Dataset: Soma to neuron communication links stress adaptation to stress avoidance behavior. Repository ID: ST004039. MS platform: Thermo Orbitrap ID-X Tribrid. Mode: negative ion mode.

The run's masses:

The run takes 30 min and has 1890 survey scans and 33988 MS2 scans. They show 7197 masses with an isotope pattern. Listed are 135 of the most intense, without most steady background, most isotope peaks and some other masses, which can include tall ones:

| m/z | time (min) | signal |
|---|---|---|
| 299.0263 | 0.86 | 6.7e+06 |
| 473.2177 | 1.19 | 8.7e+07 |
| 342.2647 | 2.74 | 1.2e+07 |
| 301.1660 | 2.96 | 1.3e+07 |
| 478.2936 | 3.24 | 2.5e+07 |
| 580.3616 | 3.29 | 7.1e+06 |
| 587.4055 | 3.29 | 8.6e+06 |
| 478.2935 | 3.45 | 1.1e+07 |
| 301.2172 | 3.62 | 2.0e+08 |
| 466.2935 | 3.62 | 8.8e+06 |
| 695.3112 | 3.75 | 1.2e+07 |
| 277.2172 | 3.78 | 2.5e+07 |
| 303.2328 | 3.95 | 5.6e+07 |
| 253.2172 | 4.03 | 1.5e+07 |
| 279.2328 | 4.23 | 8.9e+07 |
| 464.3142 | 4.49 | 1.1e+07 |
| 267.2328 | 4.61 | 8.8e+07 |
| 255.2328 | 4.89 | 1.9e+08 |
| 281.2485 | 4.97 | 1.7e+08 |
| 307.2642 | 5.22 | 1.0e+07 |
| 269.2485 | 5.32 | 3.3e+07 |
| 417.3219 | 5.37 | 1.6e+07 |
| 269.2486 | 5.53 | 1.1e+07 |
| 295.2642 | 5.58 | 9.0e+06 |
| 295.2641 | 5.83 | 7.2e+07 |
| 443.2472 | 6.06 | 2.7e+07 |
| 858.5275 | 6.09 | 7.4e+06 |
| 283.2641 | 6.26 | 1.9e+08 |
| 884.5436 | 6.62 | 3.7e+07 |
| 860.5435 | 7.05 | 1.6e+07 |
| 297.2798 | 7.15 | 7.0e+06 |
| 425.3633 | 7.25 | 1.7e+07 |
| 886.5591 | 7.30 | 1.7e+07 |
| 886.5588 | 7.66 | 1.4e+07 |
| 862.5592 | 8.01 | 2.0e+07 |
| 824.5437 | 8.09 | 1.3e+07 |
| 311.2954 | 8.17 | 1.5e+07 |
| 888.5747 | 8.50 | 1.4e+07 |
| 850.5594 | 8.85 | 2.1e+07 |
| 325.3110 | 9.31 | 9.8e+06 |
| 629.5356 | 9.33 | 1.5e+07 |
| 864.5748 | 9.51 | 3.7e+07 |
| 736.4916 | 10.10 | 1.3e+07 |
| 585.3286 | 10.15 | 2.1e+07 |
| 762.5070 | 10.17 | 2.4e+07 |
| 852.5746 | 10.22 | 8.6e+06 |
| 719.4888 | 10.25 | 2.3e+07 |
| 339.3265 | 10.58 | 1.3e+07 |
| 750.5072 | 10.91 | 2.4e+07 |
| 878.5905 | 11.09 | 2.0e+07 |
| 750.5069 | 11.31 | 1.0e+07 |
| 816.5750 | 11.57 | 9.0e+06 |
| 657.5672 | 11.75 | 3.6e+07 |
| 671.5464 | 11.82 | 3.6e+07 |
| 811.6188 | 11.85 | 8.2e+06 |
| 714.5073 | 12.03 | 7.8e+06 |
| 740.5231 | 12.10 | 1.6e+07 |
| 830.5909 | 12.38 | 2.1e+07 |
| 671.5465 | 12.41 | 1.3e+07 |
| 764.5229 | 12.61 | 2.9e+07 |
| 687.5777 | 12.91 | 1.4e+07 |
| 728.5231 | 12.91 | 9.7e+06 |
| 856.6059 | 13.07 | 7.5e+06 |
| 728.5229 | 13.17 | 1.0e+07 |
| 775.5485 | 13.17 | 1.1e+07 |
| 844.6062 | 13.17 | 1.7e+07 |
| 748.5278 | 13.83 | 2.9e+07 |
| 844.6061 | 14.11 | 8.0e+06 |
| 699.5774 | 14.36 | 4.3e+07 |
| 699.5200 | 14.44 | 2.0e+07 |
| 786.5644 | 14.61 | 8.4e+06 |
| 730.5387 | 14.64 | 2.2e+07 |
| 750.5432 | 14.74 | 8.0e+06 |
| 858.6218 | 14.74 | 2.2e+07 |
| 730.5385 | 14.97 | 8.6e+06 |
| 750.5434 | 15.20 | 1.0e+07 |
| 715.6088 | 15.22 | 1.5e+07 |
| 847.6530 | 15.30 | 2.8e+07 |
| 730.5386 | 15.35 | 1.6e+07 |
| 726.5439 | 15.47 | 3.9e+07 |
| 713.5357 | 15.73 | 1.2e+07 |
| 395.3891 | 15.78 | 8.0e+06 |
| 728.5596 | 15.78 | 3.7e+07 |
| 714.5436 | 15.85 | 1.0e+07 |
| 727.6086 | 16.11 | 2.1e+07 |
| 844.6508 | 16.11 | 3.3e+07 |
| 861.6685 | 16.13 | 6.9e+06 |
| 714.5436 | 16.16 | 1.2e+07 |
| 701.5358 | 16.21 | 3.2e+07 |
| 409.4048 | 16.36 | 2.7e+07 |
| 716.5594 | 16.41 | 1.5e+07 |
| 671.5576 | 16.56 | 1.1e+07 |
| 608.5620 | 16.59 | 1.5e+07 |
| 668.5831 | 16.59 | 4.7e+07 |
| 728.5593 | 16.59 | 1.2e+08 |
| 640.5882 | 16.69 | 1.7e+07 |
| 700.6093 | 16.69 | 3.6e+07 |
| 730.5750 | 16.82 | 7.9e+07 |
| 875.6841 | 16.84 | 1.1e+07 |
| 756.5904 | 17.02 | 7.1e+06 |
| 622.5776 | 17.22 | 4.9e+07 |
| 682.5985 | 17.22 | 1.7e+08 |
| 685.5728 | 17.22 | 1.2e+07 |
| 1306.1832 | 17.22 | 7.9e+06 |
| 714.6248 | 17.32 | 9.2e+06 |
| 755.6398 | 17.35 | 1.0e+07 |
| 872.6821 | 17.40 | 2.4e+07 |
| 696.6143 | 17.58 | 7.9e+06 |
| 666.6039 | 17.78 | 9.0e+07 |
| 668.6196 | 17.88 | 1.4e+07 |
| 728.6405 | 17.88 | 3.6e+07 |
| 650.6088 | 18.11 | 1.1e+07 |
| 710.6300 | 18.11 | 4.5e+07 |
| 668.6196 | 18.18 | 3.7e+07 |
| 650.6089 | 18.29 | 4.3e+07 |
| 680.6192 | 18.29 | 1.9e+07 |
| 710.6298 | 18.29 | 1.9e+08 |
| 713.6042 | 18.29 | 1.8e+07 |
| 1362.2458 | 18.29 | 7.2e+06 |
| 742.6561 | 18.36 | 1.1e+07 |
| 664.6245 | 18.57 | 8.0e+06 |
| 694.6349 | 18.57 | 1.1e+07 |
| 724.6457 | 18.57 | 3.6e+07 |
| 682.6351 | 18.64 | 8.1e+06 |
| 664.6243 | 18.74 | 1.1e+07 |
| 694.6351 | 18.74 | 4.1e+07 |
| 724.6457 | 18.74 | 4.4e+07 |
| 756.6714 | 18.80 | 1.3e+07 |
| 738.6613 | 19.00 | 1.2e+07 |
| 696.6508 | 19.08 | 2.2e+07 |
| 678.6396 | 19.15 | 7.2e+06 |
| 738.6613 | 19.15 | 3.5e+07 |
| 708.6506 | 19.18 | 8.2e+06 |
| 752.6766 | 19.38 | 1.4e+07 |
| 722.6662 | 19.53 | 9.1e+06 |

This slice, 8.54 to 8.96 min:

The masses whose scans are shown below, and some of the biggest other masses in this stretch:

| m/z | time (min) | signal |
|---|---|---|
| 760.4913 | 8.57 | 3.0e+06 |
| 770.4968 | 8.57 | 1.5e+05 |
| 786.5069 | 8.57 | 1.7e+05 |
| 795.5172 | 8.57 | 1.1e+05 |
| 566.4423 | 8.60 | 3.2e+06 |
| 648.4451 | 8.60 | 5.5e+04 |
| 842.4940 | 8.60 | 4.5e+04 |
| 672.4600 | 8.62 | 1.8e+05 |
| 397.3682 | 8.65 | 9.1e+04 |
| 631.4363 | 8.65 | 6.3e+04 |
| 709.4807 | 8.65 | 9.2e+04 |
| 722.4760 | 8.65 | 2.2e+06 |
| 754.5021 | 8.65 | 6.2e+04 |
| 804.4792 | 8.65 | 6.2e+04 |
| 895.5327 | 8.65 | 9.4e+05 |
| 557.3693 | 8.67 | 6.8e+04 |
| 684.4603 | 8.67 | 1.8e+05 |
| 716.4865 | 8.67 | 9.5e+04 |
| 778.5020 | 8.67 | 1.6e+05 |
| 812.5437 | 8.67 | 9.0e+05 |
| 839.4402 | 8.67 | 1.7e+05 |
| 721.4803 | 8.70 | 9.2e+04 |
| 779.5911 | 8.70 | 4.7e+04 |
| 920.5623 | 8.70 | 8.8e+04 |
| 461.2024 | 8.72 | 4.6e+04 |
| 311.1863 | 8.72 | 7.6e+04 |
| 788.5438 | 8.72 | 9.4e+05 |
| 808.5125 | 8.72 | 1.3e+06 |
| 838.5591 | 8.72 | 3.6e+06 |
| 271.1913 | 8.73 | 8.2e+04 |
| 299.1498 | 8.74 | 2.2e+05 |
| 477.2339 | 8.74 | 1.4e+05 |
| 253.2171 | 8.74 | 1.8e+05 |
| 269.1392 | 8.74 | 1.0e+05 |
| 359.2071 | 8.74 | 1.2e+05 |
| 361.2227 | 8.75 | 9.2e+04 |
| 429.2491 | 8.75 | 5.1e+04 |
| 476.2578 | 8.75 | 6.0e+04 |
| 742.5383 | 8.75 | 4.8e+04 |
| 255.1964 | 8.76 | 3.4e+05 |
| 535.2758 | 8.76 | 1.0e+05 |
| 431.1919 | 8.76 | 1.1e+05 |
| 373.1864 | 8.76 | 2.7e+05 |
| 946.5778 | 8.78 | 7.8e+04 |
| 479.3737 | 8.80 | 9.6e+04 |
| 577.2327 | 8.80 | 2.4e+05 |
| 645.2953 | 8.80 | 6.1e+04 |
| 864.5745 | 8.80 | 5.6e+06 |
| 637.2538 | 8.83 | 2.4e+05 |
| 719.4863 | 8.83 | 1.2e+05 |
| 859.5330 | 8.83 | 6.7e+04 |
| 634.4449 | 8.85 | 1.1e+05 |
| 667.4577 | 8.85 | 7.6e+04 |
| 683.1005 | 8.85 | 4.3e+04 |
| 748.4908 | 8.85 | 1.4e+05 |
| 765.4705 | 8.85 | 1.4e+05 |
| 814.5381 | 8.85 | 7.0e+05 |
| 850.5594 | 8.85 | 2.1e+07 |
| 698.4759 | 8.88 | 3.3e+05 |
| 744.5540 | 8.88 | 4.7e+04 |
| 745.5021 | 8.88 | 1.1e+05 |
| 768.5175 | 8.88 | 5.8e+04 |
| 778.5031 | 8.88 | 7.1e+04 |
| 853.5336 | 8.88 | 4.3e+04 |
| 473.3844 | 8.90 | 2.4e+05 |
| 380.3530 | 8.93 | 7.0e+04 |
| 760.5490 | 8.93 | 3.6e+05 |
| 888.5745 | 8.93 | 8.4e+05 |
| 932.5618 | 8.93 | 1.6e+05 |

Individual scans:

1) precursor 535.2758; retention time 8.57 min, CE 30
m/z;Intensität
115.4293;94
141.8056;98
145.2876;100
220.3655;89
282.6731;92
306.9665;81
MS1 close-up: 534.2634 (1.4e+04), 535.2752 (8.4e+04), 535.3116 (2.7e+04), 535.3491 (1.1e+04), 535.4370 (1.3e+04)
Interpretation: Ion formula probably C25H43O12-. Another ion of the same compound would help confirm this. Some main peaks are unassigned, so the spectrum may be mixed.

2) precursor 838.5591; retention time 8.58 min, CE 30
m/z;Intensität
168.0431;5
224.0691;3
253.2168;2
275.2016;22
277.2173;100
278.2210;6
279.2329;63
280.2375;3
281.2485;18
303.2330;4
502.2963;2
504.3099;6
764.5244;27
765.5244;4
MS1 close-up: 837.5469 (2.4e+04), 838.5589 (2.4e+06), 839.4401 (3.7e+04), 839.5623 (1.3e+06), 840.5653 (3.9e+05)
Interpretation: Lipid: PC 18:2_18:3 (C44H78NO8P, [M+CH3COO]-). Double-bond positions are not determined.

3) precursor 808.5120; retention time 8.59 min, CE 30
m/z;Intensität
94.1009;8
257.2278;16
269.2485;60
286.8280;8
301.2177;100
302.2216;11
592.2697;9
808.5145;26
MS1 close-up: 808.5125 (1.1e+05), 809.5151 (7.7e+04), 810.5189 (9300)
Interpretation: Probably PE 38:6, C43H74NO8P, as [M+HCOO]-. (p = 0.72)

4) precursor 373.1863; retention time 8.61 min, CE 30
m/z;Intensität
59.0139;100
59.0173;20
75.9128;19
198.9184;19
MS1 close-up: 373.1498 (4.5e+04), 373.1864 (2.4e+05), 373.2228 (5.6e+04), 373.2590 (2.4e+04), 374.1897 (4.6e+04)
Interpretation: Ion formula C18H29O8-; adduct and structure open. (p = 0.91)

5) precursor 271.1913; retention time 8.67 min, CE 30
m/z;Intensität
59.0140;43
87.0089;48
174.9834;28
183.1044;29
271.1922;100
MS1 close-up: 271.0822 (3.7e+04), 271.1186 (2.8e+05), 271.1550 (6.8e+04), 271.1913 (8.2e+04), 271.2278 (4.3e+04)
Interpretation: Ion formula C15H27O4-; adduct and structure open. (p = 0.97)

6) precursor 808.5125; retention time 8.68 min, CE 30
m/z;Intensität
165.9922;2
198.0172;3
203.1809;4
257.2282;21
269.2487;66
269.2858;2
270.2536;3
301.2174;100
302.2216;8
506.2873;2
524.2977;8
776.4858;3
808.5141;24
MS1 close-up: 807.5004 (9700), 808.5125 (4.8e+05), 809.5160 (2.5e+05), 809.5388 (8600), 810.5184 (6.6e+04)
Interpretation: Probably PE 38:6, C43H74NO8P, as [M+HCOO]-. (p = 0.73)

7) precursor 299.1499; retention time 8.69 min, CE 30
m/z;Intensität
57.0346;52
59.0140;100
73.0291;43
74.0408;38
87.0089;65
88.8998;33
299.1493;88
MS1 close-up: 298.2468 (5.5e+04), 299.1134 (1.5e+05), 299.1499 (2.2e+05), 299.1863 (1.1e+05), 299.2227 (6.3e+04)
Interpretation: Ion formula probably C15H23O6-. (p = 0.62) The spectrum may be mixed.

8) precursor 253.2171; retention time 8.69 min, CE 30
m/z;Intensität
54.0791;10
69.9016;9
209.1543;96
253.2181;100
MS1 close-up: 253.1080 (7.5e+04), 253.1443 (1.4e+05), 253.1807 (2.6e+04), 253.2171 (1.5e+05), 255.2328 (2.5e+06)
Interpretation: Ion formula C16H29O2-; adduct and structure open. Possibly formed in the source. (p = 1.00)

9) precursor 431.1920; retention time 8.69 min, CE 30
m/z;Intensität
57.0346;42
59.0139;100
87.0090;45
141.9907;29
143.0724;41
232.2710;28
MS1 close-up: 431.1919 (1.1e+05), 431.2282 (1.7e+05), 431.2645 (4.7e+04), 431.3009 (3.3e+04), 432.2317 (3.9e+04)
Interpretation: Ion formula C20H31O10-; adduct and structure open. (p = 0.95)

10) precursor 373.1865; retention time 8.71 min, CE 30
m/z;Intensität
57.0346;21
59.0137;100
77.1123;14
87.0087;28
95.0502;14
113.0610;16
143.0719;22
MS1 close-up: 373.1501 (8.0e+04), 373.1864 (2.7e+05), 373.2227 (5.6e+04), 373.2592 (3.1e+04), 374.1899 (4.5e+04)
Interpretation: Ion formula C18H29O8-; adduct and structure open. (p = 0.98)

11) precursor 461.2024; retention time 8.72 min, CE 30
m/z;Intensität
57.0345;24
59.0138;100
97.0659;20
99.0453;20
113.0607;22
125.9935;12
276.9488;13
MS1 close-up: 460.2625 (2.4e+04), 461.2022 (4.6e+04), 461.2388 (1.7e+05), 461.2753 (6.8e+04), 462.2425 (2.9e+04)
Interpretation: Ion formula C21H33O11-; adduct and structure open. (p = 0.99)

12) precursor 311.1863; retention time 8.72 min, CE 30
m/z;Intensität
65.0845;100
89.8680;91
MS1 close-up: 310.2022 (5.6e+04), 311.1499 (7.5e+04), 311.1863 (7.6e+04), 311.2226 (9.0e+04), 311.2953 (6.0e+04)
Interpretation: Ion formula C17H27O5-; adduct and structure open. A better scan would help confirm this. The spectrum may be mixed.

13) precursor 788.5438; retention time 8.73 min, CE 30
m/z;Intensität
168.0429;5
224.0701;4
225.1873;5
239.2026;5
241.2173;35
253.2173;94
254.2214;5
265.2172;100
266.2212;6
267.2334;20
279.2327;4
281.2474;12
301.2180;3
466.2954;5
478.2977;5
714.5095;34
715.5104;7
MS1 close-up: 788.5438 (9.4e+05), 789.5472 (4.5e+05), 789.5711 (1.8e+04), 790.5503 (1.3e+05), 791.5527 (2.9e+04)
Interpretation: PC 32:2, C40H76NO8P, [M+CH3COO]-; phosphatidylcholine by its class-specific fragments.

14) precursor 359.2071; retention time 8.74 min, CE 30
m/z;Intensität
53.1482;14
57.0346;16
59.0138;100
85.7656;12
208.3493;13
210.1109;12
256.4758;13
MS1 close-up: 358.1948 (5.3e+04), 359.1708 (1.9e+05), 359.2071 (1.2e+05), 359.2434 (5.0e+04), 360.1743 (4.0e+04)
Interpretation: Ion formula C18H31O7-; adduct and structure open. A better scan would help confirm this. (p = 0.95) The spectrum may be mixed.

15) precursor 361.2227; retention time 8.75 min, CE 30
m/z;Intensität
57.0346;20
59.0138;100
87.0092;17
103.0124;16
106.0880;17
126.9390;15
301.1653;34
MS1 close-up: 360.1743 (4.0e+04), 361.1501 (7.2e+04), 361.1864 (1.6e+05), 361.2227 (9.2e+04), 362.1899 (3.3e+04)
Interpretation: Ion formula C18H33O7-; adduct and structure open. (p = 0.99)

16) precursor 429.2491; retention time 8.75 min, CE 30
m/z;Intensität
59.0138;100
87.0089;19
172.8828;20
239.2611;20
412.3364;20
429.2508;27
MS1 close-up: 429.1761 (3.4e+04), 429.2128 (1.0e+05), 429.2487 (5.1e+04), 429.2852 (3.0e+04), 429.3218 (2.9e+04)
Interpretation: Ion formula probably C22H37O8-. A better scan would help confirm this. (p = 0.83) The spectrum may be mixed.

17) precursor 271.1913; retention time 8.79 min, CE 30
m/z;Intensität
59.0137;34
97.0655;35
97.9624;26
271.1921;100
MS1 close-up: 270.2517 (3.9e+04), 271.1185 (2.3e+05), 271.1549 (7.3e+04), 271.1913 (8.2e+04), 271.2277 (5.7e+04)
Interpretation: Ion formula C15H27O4-; adduct and structure open. (p = 0.94)

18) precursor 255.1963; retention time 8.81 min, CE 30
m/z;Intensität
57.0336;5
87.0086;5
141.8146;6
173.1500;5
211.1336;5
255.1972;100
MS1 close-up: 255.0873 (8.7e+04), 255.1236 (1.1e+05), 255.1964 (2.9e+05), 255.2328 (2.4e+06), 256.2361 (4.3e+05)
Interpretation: Ion formula probably C15H27O3-. (p = 0.85) The spectrum may be mixed.

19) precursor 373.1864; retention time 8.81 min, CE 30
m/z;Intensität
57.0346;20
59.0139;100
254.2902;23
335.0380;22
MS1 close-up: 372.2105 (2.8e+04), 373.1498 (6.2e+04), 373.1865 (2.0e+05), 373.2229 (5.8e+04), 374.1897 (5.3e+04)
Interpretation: Ion formula C18H29O8-; adduct and structure open. (p = 0.91)

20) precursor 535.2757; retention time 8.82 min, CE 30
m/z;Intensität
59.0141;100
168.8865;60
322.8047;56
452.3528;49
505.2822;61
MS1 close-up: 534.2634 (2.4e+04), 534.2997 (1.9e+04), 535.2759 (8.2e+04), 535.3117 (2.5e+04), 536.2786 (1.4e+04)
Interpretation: Ion formula probably C25H43O12-. Another ion of the same compound would help confirm this. Some main peaks are unassigned, so the spectrum may be mixed.

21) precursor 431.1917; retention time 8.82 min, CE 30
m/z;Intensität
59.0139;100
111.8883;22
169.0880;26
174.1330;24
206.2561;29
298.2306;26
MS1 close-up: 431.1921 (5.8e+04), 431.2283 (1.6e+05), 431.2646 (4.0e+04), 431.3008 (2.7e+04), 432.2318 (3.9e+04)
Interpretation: Ion formula C20H31O10-; adduct and structure open. A better scan would help confirm this. The spectrum may be mixed.

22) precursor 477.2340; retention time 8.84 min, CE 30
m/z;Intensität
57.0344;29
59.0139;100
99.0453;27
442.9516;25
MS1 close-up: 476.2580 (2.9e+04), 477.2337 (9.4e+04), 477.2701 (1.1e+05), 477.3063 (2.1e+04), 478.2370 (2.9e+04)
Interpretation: Ion formula C22H37O11-; adduct and structure open. A better scan would help confirm this. (p = 0.94) The spectrum may be mixed.

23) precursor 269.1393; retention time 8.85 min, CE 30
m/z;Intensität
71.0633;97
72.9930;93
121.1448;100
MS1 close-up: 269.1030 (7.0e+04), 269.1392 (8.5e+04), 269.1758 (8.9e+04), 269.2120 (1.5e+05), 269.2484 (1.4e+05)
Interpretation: Ion formula probably C14H21O5-. A better scan would help confirm this. The spectrum may be mixed.

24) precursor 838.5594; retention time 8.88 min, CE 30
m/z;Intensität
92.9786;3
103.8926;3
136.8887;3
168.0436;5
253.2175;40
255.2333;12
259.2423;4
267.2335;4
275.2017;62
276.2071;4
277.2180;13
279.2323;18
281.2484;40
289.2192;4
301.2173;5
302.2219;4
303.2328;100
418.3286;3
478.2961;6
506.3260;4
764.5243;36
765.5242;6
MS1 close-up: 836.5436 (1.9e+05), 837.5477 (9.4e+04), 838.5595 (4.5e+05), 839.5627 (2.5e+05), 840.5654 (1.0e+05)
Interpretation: phosphatidylcholine; PC 36:5; C44H78NO8P; [M+CH3COO]-.

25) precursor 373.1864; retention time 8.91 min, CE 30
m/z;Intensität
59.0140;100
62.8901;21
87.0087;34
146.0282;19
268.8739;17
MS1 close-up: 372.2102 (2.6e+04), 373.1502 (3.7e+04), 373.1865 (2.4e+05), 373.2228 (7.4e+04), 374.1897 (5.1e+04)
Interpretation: Ion formula probably C18H29O8-. (p = 0.53)

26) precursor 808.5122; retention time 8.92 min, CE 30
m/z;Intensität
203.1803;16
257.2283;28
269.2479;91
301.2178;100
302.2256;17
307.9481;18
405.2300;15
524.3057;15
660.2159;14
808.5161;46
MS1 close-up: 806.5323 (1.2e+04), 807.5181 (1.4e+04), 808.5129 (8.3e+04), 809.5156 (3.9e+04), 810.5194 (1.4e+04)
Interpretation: Probably PE 38:6, C43H74NO8P, as [M+HCOO]-. (p = 0.71)

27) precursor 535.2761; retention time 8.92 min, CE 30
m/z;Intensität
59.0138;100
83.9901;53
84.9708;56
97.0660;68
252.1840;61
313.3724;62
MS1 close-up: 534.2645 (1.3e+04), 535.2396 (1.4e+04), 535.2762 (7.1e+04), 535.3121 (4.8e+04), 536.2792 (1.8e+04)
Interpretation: Ion formula probably C25H43O12-. Another ion of the same compound would help confirm this. Some main peaks are unassigned, so the spectrum may be mixed.

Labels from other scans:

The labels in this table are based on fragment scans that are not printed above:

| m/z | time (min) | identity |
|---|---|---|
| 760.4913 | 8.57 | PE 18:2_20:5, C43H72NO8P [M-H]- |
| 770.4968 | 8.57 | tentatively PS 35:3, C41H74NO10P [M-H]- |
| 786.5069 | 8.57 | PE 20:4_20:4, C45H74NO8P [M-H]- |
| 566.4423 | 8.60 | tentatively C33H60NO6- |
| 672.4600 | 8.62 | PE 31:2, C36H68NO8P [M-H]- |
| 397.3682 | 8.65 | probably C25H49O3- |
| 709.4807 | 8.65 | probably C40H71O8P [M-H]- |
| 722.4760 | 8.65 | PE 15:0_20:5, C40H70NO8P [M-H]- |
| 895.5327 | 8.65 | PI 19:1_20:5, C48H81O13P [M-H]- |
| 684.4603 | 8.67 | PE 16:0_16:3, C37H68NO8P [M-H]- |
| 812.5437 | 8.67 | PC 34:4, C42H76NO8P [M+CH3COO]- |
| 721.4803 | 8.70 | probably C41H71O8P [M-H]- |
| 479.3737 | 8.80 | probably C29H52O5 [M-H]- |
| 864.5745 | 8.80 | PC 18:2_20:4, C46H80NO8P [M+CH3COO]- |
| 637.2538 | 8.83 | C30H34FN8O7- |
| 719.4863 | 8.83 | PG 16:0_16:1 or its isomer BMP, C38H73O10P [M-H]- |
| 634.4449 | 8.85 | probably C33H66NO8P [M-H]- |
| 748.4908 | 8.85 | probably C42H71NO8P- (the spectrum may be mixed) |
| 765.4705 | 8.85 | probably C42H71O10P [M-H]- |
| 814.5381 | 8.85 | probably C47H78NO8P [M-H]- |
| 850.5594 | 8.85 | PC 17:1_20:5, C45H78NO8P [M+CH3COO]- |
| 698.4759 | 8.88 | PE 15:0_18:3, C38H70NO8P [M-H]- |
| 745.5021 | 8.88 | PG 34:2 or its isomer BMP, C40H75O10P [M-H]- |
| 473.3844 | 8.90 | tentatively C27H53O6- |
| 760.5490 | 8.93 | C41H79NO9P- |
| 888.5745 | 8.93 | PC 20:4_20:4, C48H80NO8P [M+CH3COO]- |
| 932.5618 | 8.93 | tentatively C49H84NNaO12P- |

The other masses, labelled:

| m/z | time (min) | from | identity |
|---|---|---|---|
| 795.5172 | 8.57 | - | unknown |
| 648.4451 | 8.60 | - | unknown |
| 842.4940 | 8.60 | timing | probably [M-H+CH3COONa]- of the molecule that gives 760.4913 (PE 18:2_20:5) |
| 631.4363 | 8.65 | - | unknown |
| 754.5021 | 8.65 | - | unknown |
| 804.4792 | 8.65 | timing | probably [M-H+CH3COONa]- of the molecule that gives 722.4760 (PE 15:0_20:5) |
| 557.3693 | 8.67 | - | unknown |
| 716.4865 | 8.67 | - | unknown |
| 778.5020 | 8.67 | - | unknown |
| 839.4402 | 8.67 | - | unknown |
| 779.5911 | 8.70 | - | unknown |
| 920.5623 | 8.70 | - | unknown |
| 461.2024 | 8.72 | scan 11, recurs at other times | C21H33O11- (perhaps background, or a peak's tail) |
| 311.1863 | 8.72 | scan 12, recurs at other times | probably C17H27O5- (the spectrum may be mixed) (perhaps background, or a peak's tail) |
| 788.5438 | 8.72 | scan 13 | PC 32:2, C40H76NO8P [M+CH3COO]- |
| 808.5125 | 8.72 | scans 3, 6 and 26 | likely PE 38:6, C43H74NO8P [M+HCOO]- |
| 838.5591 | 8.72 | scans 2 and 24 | PC 18:2_18:3, C44H78NO8P [M+CH3COO]- |
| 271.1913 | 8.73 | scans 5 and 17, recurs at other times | C15H27O4- (perhaps background, or a peak's tail) |
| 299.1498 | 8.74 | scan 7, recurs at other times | tentatively C15H23O6- (the spectrum may be mixed) (perhaps background, or a peak's tail) |
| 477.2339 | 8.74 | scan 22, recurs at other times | probably C22H37O11- (the spectrum may be mixed) (perhaps background, or a peak's tail) |
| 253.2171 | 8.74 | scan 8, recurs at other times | C16H29O2- (perhaps background, or a peak's tail) |
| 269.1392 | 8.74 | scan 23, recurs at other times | tentatively C14H21O5- (the spectrum may be mixed) (perhaps background, or a peak's tail) |
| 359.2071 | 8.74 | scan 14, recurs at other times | probably C18H31O7- (the spectrum may be mixed) (perhaps background, or a peak's tail) |
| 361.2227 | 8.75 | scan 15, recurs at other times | C18H33O7- (perhaps background, or a peak's tail) |
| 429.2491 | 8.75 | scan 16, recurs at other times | tentatively C22H37O8- (the spectrum may be mixed) (perhaps background, or a peak's tail) |
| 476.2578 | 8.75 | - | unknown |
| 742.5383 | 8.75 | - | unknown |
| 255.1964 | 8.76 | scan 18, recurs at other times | tentatively C15H27O3- (the spectrum may be mixed) (perhaps background, or a peak's tail) |
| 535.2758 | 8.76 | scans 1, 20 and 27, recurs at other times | tentatively C25H43O12- (the spectrum may be mixed) (perhaps background, or a peak's tail) |
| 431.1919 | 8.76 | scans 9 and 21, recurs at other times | C20H31O10- (perhaps background, or a peak's tail) |
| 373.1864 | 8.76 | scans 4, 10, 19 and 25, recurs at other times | C18H29O8- (perhaps background, or a peak's tail) |
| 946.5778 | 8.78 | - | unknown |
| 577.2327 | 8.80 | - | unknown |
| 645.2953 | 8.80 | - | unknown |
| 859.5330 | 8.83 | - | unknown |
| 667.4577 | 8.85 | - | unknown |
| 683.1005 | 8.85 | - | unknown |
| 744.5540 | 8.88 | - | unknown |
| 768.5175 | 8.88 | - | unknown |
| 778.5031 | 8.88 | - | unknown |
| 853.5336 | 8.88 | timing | probably [M+NO3]- of the molecule that gives 850.5594 (PC 17:1_20:5) |
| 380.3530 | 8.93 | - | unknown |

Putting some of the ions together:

- At 8.57 min, 2 masses probably come from one molecule, PE 18:2_20:5 (C43H72NO8P): 760.4913 [M-H]- and 842.4940 [M-H+CH3COONa]-.
- At 8.65 min, 2 masses probably come from one molecule, PE 15:0_20:5 (C40H70NO8P): 722.4760 [M-H]- and 804.4792 [M-H+CH3COONa]-.
- At 8.85 min, 2 masses probably come from one molecule, PC 17:1_20:5 (C45H78NO8P): 850.5594 [M+CH3COO]- and 853.5336 [M+NO3]-.